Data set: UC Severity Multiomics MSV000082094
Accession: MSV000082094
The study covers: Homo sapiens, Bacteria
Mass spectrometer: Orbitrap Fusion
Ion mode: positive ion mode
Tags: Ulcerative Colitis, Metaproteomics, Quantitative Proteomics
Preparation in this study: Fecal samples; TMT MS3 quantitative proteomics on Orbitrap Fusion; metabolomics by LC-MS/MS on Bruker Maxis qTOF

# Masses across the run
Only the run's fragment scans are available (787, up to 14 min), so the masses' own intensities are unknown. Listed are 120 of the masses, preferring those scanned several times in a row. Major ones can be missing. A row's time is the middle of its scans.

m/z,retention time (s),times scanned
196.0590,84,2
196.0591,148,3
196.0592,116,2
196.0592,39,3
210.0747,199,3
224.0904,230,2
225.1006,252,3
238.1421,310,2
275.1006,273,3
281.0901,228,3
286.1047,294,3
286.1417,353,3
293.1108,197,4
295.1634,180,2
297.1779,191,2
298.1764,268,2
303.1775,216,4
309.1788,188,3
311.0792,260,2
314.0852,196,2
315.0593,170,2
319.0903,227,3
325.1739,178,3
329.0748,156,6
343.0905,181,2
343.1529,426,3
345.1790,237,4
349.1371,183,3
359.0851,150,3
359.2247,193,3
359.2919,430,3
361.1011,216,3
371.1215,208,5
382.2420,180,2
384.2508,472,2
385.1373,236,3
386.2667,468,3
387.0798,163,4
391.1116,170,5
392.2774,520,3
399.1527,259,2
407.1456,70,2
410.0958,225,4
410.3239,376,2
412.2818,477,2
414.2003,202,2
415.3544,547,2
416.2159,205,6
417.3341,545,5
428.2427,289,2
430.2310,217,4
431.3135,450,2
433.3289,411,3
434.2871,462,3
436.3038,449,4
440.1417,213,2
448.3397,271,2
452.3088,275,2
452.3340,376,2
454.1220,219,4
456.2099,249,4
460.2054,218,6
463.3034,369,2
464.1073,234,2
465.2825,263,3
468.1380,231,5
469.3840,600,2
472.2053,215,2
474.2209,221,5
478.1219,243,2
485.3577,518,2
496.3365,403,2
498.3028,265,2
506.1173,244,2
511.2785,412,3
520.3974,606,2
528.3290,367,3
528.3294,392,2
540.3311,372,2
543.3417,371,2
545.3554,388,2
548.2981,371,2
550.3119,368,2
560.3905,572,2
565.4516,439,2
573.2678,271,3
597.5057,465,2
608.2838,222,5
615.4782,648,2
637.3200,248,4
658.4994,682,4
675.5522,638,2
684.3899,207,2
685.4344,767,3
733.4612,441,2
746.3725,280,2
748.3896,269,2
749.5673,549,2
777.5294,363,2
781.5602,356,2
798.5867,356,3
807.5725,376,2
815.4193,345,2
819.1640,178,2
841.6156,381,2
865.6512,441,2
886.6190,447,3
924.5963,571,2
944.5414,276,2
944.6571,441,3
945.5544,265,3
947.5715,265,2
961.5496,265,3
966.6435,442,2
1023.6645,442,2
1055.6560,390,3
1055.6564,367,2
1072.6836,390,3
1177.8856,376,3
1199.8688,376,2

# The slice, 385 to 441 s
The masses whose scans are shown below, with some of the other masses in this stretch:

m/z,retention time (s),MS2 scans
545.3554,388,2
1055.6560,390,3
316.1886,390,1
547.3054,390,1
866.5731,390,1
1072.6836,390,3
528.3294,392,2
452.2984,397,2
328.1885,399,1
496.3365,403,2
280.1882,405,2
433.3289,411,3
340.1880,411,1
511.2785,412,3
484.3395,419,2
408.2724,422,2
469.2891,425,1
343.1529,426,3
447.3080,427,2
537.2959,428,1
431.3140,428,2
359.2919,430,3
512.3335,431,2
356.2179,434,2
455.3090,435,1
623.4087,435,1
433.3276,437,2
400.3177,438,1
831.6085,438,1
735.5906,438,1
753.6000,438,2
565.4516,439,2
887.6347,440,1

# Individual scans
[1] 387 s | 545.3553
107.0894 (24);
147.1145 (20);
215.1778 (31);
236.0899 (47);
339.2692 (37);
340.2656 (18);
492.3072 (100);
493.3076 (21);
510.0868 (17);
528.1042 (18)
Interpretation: Ion formula probably C31H49N2O6+.

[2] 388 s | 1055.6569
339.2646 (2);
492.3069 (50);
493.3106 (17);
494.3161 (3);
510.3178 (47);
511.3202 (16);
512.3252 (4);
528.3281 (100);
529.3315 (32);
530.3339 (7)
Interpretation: Level 3: C28H49NO6S | [2M+H]+ | CC(CCC(=O)NCC(C)(C)S(=O)(=O)O)C1CCC2C3C(O)CC4CC(O)CCC4(C)C3CCC12C or isomer.
Peak assignments: 339.2646 = C19H35N2O3+

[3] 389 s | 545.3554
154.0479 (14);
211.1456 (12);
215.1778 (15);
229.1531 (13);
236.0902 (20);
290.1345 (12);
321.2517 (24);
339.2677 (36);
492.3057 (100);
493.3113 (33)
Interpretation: Ion formula probably C31H49N2O6+. A better scan would help confirm this. Much of the strong signal is not assigned to this ion.

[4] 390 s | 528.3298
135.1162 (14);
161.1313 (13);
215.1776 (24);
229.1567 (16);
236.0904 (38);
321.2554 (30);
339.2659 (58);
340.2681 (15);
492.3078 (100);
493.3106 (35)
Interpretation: Ion C31H46NO6+, likely [M+H]+ of C31H45NO6; structure open. Likely class: Steroids and steroid derivatives.
Structure candidates for C31H45NO6 [M+H]+, most likely first: CC(CCC(=O)Nc1ccc(O)c(C(=O)O)c1)C1CCC2C3CCC4CC(O)CCC4(C)C3CC(O)C12C (in silico) (0.18) | CC(CCC(=O)Nc1ccc(O)c(C(=O)O)c1)C1CCC2C3C(O)CC4CC(O)CCC4(C)C3CCC12C (0.06) | not listed (0.76)
Peak assignments: 135.1162 = C10H15+ | 161.1313 = C12H17+ | 236.0904 = C12H14NO4+ | 339.2659 = C24H35O+ | 492.3078 = C31H42NO4+ (2 H2O lost)

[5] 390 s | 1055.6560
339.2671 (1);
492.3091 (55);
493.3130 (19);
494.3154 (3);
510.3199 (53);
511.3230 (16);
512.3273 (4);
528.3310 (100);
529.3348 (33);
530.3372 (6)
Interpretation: C28H49NO6S, [2M+H]+: CC(CCC(=O)NCC(C)(C)S(=O)(=O)O)C1CCC2C3C(O)CC4CC(O)CCC4(C)C3CCC12C or an isomer (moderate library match).
Peak assignments: 339.2671 = C24H35O+ | 492.3091 = C31H42NO4+

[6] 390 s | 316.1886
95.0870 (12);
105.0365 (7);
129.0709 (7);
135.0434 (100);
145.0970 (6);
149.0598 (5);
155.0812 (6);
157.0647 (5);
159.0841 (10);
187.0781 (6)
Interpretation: Ion formula C19H26NO3+; adduct and structure open.
Peak assignments: 135.0434 = C8H7O2+ | 149.0598 = C9H9O2+ | 157.0647 = C11H9O+

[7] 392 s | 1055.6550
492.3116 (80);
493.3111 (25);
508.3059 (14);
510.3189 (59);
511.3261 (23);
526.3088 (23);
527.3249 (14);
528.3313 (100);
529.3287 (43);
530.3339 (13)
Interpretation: Ion formula probably C62H91N2O12+.

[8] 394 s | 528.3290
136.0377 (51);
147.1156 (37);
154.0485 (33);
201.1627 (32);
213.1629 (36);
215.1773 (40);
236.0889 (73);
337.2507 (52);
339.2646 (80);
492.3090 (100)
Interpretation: Ion formula C31H46NO6+; adduct and structure open. A better scan would help confirm this.

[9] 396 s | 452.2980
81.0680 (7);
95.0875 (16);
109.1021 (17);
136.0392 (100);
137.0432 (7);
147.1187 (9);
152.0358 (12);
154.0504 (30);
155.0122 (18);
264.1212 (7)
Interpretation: Ion formula C25H42NO6+; adduct and structure open.
Peak assignments: 154.0504 = C7H8NO3+ | 264.1212 = C14H18NO4+

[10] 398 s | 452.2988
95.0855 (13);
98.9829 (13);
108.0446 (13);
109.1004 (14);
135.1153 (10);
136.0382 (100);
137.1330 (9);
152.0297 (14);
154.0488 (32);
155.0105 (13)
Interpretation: Ion formula C25H42NO6+; adduct and structure open. A better scan would help confirm this.
Peak assignments: 95.0855 = C7H11+ | 109.1004 = C8H13+ | 137.1330 = C10H17+ | 154.0488 = C7H8NO3+

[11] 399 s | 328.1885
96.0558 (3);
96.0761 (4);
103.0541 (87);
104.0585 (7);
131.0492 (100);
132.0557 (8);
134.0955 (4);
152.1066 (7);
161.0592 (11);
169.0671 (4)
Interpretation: Ion formula C20H26NO3+; adduct and structure open. Likely class: Benzodioxoles.
Peak assignments: 103.0541 = C8H7+ | 131.0492 = C9H7O+ | 152.1066 = C9H14NO+ | 161.0592 = C10H9O2+

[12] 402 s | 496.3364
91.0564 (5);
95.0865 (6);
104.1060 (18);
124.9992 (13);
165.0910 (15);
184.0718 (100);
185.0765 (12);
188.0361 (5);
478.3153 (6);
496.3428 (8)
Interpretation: Fragments are those of a lysophosphatidylcholine. Mass fits LPC 16:0, C24H50NO7P, as [M+H]+. Branching and the place of the chain on the backbone are not determined.
Peak assignments: 104.1060 = C5H14NO+ | 124.9992 = C2H6O4P+ | 165.0910 = C10H13O2+ | 496.3428 = C24H51NO7P+ (precursor)

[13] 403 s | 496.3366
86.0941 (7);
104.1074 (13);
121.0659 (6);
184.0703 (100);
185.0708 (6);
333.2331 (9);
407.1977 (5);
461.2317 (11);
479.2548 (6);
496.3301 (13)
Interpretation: Ion formula C24H51NO7P+; adduct and structure open.

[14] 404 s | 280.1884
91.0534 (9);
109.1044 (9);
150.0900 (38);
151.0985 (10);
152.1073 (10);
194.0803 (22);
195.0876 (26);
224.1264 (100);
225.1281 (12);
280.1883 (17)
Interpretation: Ion C16H26NO3+, likely [M+H]+ of C16H25NO3; structure open.

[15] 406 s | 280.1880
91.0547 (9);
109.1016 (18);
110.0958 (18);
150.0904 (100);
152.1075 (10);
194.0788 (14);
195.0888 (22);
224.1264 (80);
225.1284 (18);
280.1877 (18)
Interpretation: Precursor loses C4H8 to 224.1264. Fragments with one fitting formula: 110.0958 C7H12N+.

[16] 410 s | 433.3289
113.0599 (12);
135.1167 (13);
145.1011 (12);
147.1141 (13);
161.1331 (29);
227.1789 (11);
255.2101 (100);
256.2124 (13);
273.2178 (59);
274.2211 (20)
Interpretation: Fragments with one fitting formula: 145.1011 C11H13+, 135.1167 C10H15+, 113.0599 C6H9O2+.

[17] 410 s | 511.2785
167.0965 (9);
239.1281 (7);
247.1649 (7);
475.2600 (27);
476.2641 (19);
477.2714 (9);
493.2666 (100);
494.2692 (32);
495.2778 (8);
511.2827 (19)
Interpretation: Ion C29H39N2O6+, likely [M+H]+ of C29H38N2O6; structure open. A better scan would help confirm this.
Structure candidates for C29H38N2O6 [M+H]+, most likely first: Maltophilin, CCC1CC2CC3C4CC=CC(=O)NCCC(O)C5NC(=O)C(=C(O)C=CC4CC(=O)C3C2C1C)C5=O (0.32) | not listed (0.68)
Peak assignments: 239.1281 = C13H19O4+ | 247.1649 = C11H23N2O4+ | 476.2641 = C29H36N2O4+• | 493.2666 = C29H37N2O5+ (H2O lost) | 511.2827 = C29H39N2O6+ (precursor)

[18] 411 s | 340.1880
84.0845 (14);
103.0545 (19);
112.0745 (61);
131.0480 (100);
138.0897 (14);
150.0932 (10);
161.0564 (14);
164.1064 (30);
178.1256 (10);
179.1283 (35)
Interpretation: Fragments with one fitting formula: 164.1064 C10H14NO+, 103.0545 C8H7+.

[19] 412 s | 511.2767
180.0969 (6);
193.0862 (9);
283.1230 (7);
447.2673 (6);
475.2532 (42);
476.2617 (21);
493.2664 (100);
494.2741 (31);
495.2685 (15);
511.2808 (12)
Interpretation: Ion C29H39N2O6+, likely [M+H]+ of C29H38N2O6; structure open.
Structure candidates for C29H38N2O6 [M+H]+, most likely first: Maltophilin, CCC1CC2CC3C4CC=CC(=O)NCCC(O)C5NC(=O)C(=C(O)C=CC4CC(=O)C3C2C1C)C5=O (0.39) | not listed (0.61)
Peak assignments: 193.0862 = C11H13O3+ | 493.2664 = C29H37N2O5+ (H2O lost) | 494.2741 = C29H38N2O5+• | 511.2808 = C29H39N2O6+ (precursor)

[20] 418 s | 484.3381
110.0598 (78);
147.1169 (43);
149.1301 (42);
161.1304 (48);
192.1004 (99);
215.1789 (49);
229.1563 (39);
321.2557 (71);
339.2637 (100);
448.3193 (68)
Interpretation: Precursor loses 2 H2O to 448.3193. Fragments with one fitting formula: 147.1169 C11H15+, 110.0598 C6H8NO+.

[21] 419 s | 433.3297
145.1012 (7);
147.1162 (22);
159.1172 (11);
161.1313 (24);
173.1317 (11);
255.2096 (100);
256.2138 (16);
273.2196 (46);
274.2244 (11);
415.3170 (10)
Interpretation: [M+H]+ of C27H44O4; a weak lead is Barbourgenin, CC1C2C(CC3C4CCC5CC(O)CCC5(C)C4CCC32C)OC12CCC(CO)CO2 or something close to it.
Peak assignments: 145.1012 = C11H13+ | 147.1162 = C11H15+ | 159.1172 = C12H15+ | 161.1313 = C12H17+ | 173.1317 = C13H17+ | 255.2096 = C19H27+ | 273.2196 = C19H29O+

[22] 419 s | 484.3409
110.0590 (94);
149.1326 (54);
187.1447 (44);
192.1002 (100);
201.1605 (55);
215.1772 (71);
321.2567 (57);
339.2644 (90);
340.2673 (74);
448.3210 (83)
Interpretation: Precursor loses 2 H2O to 448.3210. Fragments with one fitting formula: 149.1326 C11H17+.

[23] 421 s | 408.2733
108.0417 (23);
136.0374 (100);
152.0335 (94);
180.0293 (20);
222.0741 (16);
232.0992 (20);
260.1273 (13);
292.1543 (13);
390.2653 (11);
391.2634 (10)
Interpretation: Precursor loses H2O to 390.2653.

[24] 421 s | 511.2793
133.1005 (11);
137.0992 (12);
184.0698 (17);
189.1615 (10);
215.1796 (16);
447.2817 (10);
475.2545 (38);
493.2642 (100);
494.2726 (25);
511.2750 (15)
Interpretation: Fragments with one fitting formula: 133.1005 C10H13+.

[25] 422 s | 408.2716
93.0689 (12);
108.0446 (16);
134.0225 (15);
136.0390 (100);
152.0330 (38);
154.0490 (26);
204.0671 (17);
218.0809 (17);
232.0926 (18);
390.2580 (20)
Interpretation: Ion formula C23H38NO5+; adduct and structure open.
Peak assignments: 93.0689 = C7H9+ | 108.0446 = C6H6NO+ | 134.0225 = C7H4NO2+ | 136.0390 = C7H6NO2+ | 152.0330 = C7H6NO3+ | 154.0490 = C7H8NO3+ | 218.0809 = C12H12NO3+

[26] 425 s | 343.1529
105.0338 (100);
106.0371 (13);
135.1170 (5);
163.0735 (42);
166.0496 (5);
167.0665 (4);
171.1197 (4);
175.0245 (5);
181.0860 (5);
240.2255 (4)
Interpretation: [M+H]+ of C20H22O5; a weak lead is Di(propylene glycol) dibenzoate, CC(COCC(C)OC(=O)c1ccccc1)OC(=O)c1ccccc1 or something close to it. A better scan would help confirm this.
Structure candidates for C20H22O5 [M+H]+, most likely first: Di(propylene glycol) dibenzoate, CC(COCC(C)OC(=O)c1ccccc1)OC(=O)c1ccccc1 (0.38) | 3-(2-benzoyloxypropoxy)propyl benzoate, CC(COCCCOC(=O)c1ccccc1)OC(=O)c1ccccc1 (0.09) | 2-(2-benzoyloxypropoxy)propyl benzoate, CC(COC(=O)c1ccccc1)OCC(C)OC(=O)c1ccccc1 (0.07) | not listed (0.46)
Peak assignments: 105.0338 = C7H5O+ | 135.1170 = C10H15+ | 181.0860 = C10H13O3+

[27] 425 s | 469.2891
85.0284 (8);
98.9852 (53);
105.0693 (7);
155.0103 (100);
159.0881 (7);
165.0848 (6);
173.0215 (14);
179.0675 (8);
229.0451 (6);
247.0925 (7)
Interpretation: Ion C27H42NaO5+, likely [M+Na]+ of C27H42O5; structure open. This ion alone may not settle the call.
Peak assignments: 85.0284 = C4H5O2+ | 105.0693 = C8H9+ | 179.0675 = C8H12NaO3+ | 247.0925 = C12H16NaO4+

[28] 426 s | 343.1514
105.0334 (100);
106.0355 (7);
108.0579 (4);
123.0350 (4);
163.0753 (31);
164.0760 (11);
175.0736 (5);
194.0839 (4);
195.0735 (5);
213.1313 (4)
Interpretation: Likely Di(propylene glycol) dibenzoate, CC(COCC(C)OC(=O)c1ccccc1)OC(=O)c1ccccc1 or a close isomer (C20H22O5, [M+H]+). A better scan would help confirm this.
Structure candidates for C20H22O5 [M+H]+, most likely first: Di(propylene glycol) dibenzoate, CC(COCC(C)OC(=O)c1ccccc1)OC(=O)c1ccccc1 (0.42) | 3-(2-benzoyloxypropoxy)propyl benzoate, CC(COCCCOC(=O)c1ccccc1)OC(=O)c1ccccc1 (0.10) | 2-(2-benzoyloxypropoxy)propyl benzoate, CC(COC(=O)c1ccccc1)OCC(C)OC(=O)c1ccccc1 (0.08) | not listed (0.40)
Peak assignments: 105.0334 = C7H5O+ | 163.0753 = C10H11O2+

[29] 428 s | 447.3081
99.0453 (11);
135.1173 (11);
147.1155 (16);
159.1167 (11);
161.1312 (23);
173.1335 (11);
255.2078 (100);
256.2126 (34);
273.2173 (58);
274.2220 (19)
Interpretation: Elutes with scan 27, and the two masses fit one molecule, C27H42O5, as [M+Na]+ there and [M+H]+ here. So this ion is probably C27H43O5+.

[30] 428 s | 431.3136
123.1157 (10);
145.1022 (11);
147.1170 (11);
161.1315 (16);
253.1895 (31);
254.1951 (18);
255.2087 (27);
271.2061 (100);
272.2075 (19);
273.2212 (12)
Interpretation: Ion C27H43O4+, likely [M+H]+ of C27H42O4; structure open.

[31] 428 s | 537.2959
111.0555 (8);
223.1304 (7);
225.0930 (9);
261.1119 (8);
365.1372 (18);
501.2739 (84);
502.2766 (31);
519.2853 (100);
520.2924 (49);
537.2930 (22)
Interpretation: Fragments with one fitting formula: 111.0555 C5H7N2O+.

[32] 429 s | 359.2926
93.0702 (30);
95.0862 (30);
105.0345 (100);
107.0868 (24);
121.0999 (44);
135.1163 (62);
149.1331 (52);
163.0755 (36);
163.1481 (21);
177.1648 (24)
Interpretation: Ion formula C24H39O2+; adduct and structure open.
Peak assignments: 93.0702 = C7H9+ | 95.0862 = C7H11+ | 121.0999 = C9H13+ | 135.1163 = C10H15+ | 163.0755 = C10H11O2+ | 163.1481 = C12H19+

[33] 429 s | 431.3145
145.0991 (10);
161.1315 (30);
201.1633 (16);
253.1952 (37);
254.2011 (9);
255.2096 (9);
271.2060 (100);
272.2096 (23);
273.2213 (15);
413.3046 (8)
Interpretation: Ion C27H43O4+, likely [M+H]+ of C27H42O4; structure open. Likely class: Steroids and steroid derivatives.
Peak assignments: 161.1315 = C12H17+ | 201.1633 = C15H21+ | 253.1952 = C19H25+ | 255.2096 = C19H27+ | 271.2060 = C19H27O+ | 273.2213 = C19H29O+ | 413.3046 = C27H41O3+ (H2O lost)

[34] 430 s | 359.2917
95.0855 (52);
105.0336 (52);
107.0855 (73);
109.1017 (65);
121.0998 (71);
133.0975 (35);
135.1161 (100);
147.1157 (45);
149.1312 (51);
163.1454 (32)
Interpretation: Ion formula C24H39O2+; adduct and structure open. A better scan would help confirm this.
Peak assignments: 95.0855 = C7H11+ | 105.0336 = C7H5O+ | 107.0855 = C8H11+ | 109.1017 = C8H13+ | 121.0998 = C9H13+ | 135.1161 = C10H15+ | 147.1157 = C11H15+ | 149.1312 = C11H17+

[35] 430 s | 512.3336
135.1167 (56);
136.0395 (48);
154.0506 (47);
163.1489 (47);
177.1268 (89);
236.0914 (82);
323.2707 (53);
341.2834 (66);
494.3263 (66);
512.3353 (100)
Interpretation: Ion C31H46NO5+, likely [M+H]+ of C31H45NO5; structure open. Likely class: Steroids and steroid derivatives.
Structure candidates for C31H45NO5 [M+H]+, most likely first: CC(CCC(=O)Nc1ccc(O)c(C(=O)O)c1)C1CCC2C3CCC4CC(O)CCC4(C)C3CCC12C (in silico) (0.20) | CC(CCC(=O)Nc1ccc(O)c(C(=O)O)c1)C1CCC2C3C(O)CC4CCCCC4(C)C3CCC12C (0.05) | not listed (0.75)
Peak assignments: 135.1167 = C10H15+ | 136.0395 = C7H6NO2+ | 177.1268 = C12H17O+ | 236.0914 = C12H14NO4+ | 341.2834 = C24H37O+ | 494.3263 = C31H44NO4+ (H2O lost) | 512.3353 = C31H46NO5+ (precursor)

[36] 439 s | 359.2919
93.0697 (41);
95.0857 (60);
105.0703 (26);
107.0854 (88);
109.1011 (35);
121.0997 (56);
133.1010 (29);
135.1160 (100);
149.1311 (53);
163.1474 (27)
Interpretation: Tentatively Lithocholic acid, CC(CCC(=O)O)C1CCC2C3CCC4CC(O)CCC4(C)C3CCC12C (C24H40O3, [M+H-H2O]+). Likely class: Steroids and steroid derivatives.
Structure candidates for C24H40O3 [M+H-H2O]+, most likely first: Lithocholic acid, CC(CCC(=O)O)C1CCC2C3CCC4CC(O)CCC4(C)C3CCC12C (0.59) | CC(CCC(=O)O)C1CCC2C3CCC4CCCC(O)C4(C)C3CCC12C (0.04) | 7alpha-Hydroxy-5beta-cholan-24-oic Acid, CC(CCC(=O)O)C1CCC2C3C(O)CC4CCCCC4(C)C3CCC12C (0.03) | not listed (0.34)
Peak assignments: 93.0697 = C7H9+ | 95.0857 = C7H11+ | 105.0703 = C8H9+ | 107.0854 = C8H11+ | 109.1011 = C8H13+ | 133.1010 = C10H13+ | 135.1160 = C10H15+ | 149.1311 = C11H17+ | 163.1474 = C12H19+

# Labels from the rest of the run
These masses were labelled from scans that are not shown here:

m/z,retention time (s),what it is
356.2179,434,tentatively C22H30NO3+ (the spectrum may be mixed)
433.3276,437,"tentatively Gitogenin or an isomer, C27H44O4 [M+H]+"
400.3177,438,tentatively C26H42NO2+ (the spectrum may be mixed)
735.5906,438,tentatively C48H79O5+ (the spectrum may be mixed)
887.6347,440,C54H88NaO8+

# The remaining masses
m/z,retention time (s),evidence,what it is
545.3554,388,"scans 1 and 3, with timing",probably [M+NH4]+ of the molecule that gives 528.3294 (C31H45NO6)
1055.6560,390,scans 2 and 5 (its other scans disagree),"tentatively CC(CCC(=O)NCC(C)(C)S(=O)(=O)O)C1CCC2C3C(O)CC4CC(O)CCC4(C)C3CCC12C or an isomer, C28H49NO6S [2M+H]+"
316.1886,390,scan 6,C19H26NO3+
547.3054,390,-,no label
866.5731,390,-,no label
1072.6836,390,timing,probably [2M+NH4]+ of the molecule that gives 1055.6560 (C28H49NO6S)
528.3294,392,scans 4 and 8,probably C31H45NO6 [M+H]+
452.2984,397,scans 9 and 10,C25H42NO6+
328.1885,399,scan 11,C20H26NO3+
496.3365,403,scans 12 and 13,"LPC 16:0, C24H50NO7P [M+H]+"
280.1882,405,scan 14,probably C16H25NO3 [M+H]+
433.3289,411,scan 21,"tentatively Barbourgenin or an isomer, C27H44O4 [M+H]+"
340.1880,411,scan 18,no label
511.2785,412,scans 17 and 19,probably C29H38N2O6 [M+H]+
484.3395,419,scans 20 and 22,no label
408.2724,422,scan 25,C23H38NO5+
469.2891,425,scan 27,probably C27H42O5 [M+Na]+
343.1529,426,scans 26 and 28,"likely Di(propylene glycol) dibenzoate or an isomer, C20H22O5 [M+H]+, usually a lab contaminant"
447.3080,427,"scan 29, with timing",probably [M+H]+ of the molecule that gives 469.2891 (C27H42O5)
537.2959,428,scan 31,no label
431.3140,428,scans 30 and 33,probably C27H42O4 [M+H]+
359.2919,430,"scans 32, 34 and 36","tentatively Lithocholic acid, C24H40O3 [M+H-H2O]+"
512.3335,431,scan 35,probably C31H45NO5 [M+H]+
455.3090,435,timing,probably [M+Na]+ of the molecule that gives 433.3276 (tentatively Gitogenin or an isomer)
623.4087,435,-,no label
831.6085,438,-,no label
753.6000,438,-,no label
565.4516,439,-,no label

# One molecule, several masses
- At 390 s, 2 masses probably come from one molecule, tentatively CC(CCC(=O)NCC(C)(C)S(=O)(=O)O)C1CCC2C3C(O)CC4CC(O)CCC4(C)C3CCC12C or an isomer (C28H49NO6S): 1055.6560 [2M+H]+ and 1072.6836 [2M+NH4]+.
- At 392 s, 2 masses probably come from one molecule, C31H45NO6: 528.3294 [M+H]+ and 545.3554 [M+NH4]+.
- At 425 s, 2 masses probably come from one molecule, C27H42O5: 469.2891 [M+Na]+ and 447.3080 [M+H]+.
- At 437 s, 2 masses probably come from one molecule, tentatively Gitogenin or an isomer (C27H44O4): 433.3276 [M+H]+ and 455.3090 [M+Na]+.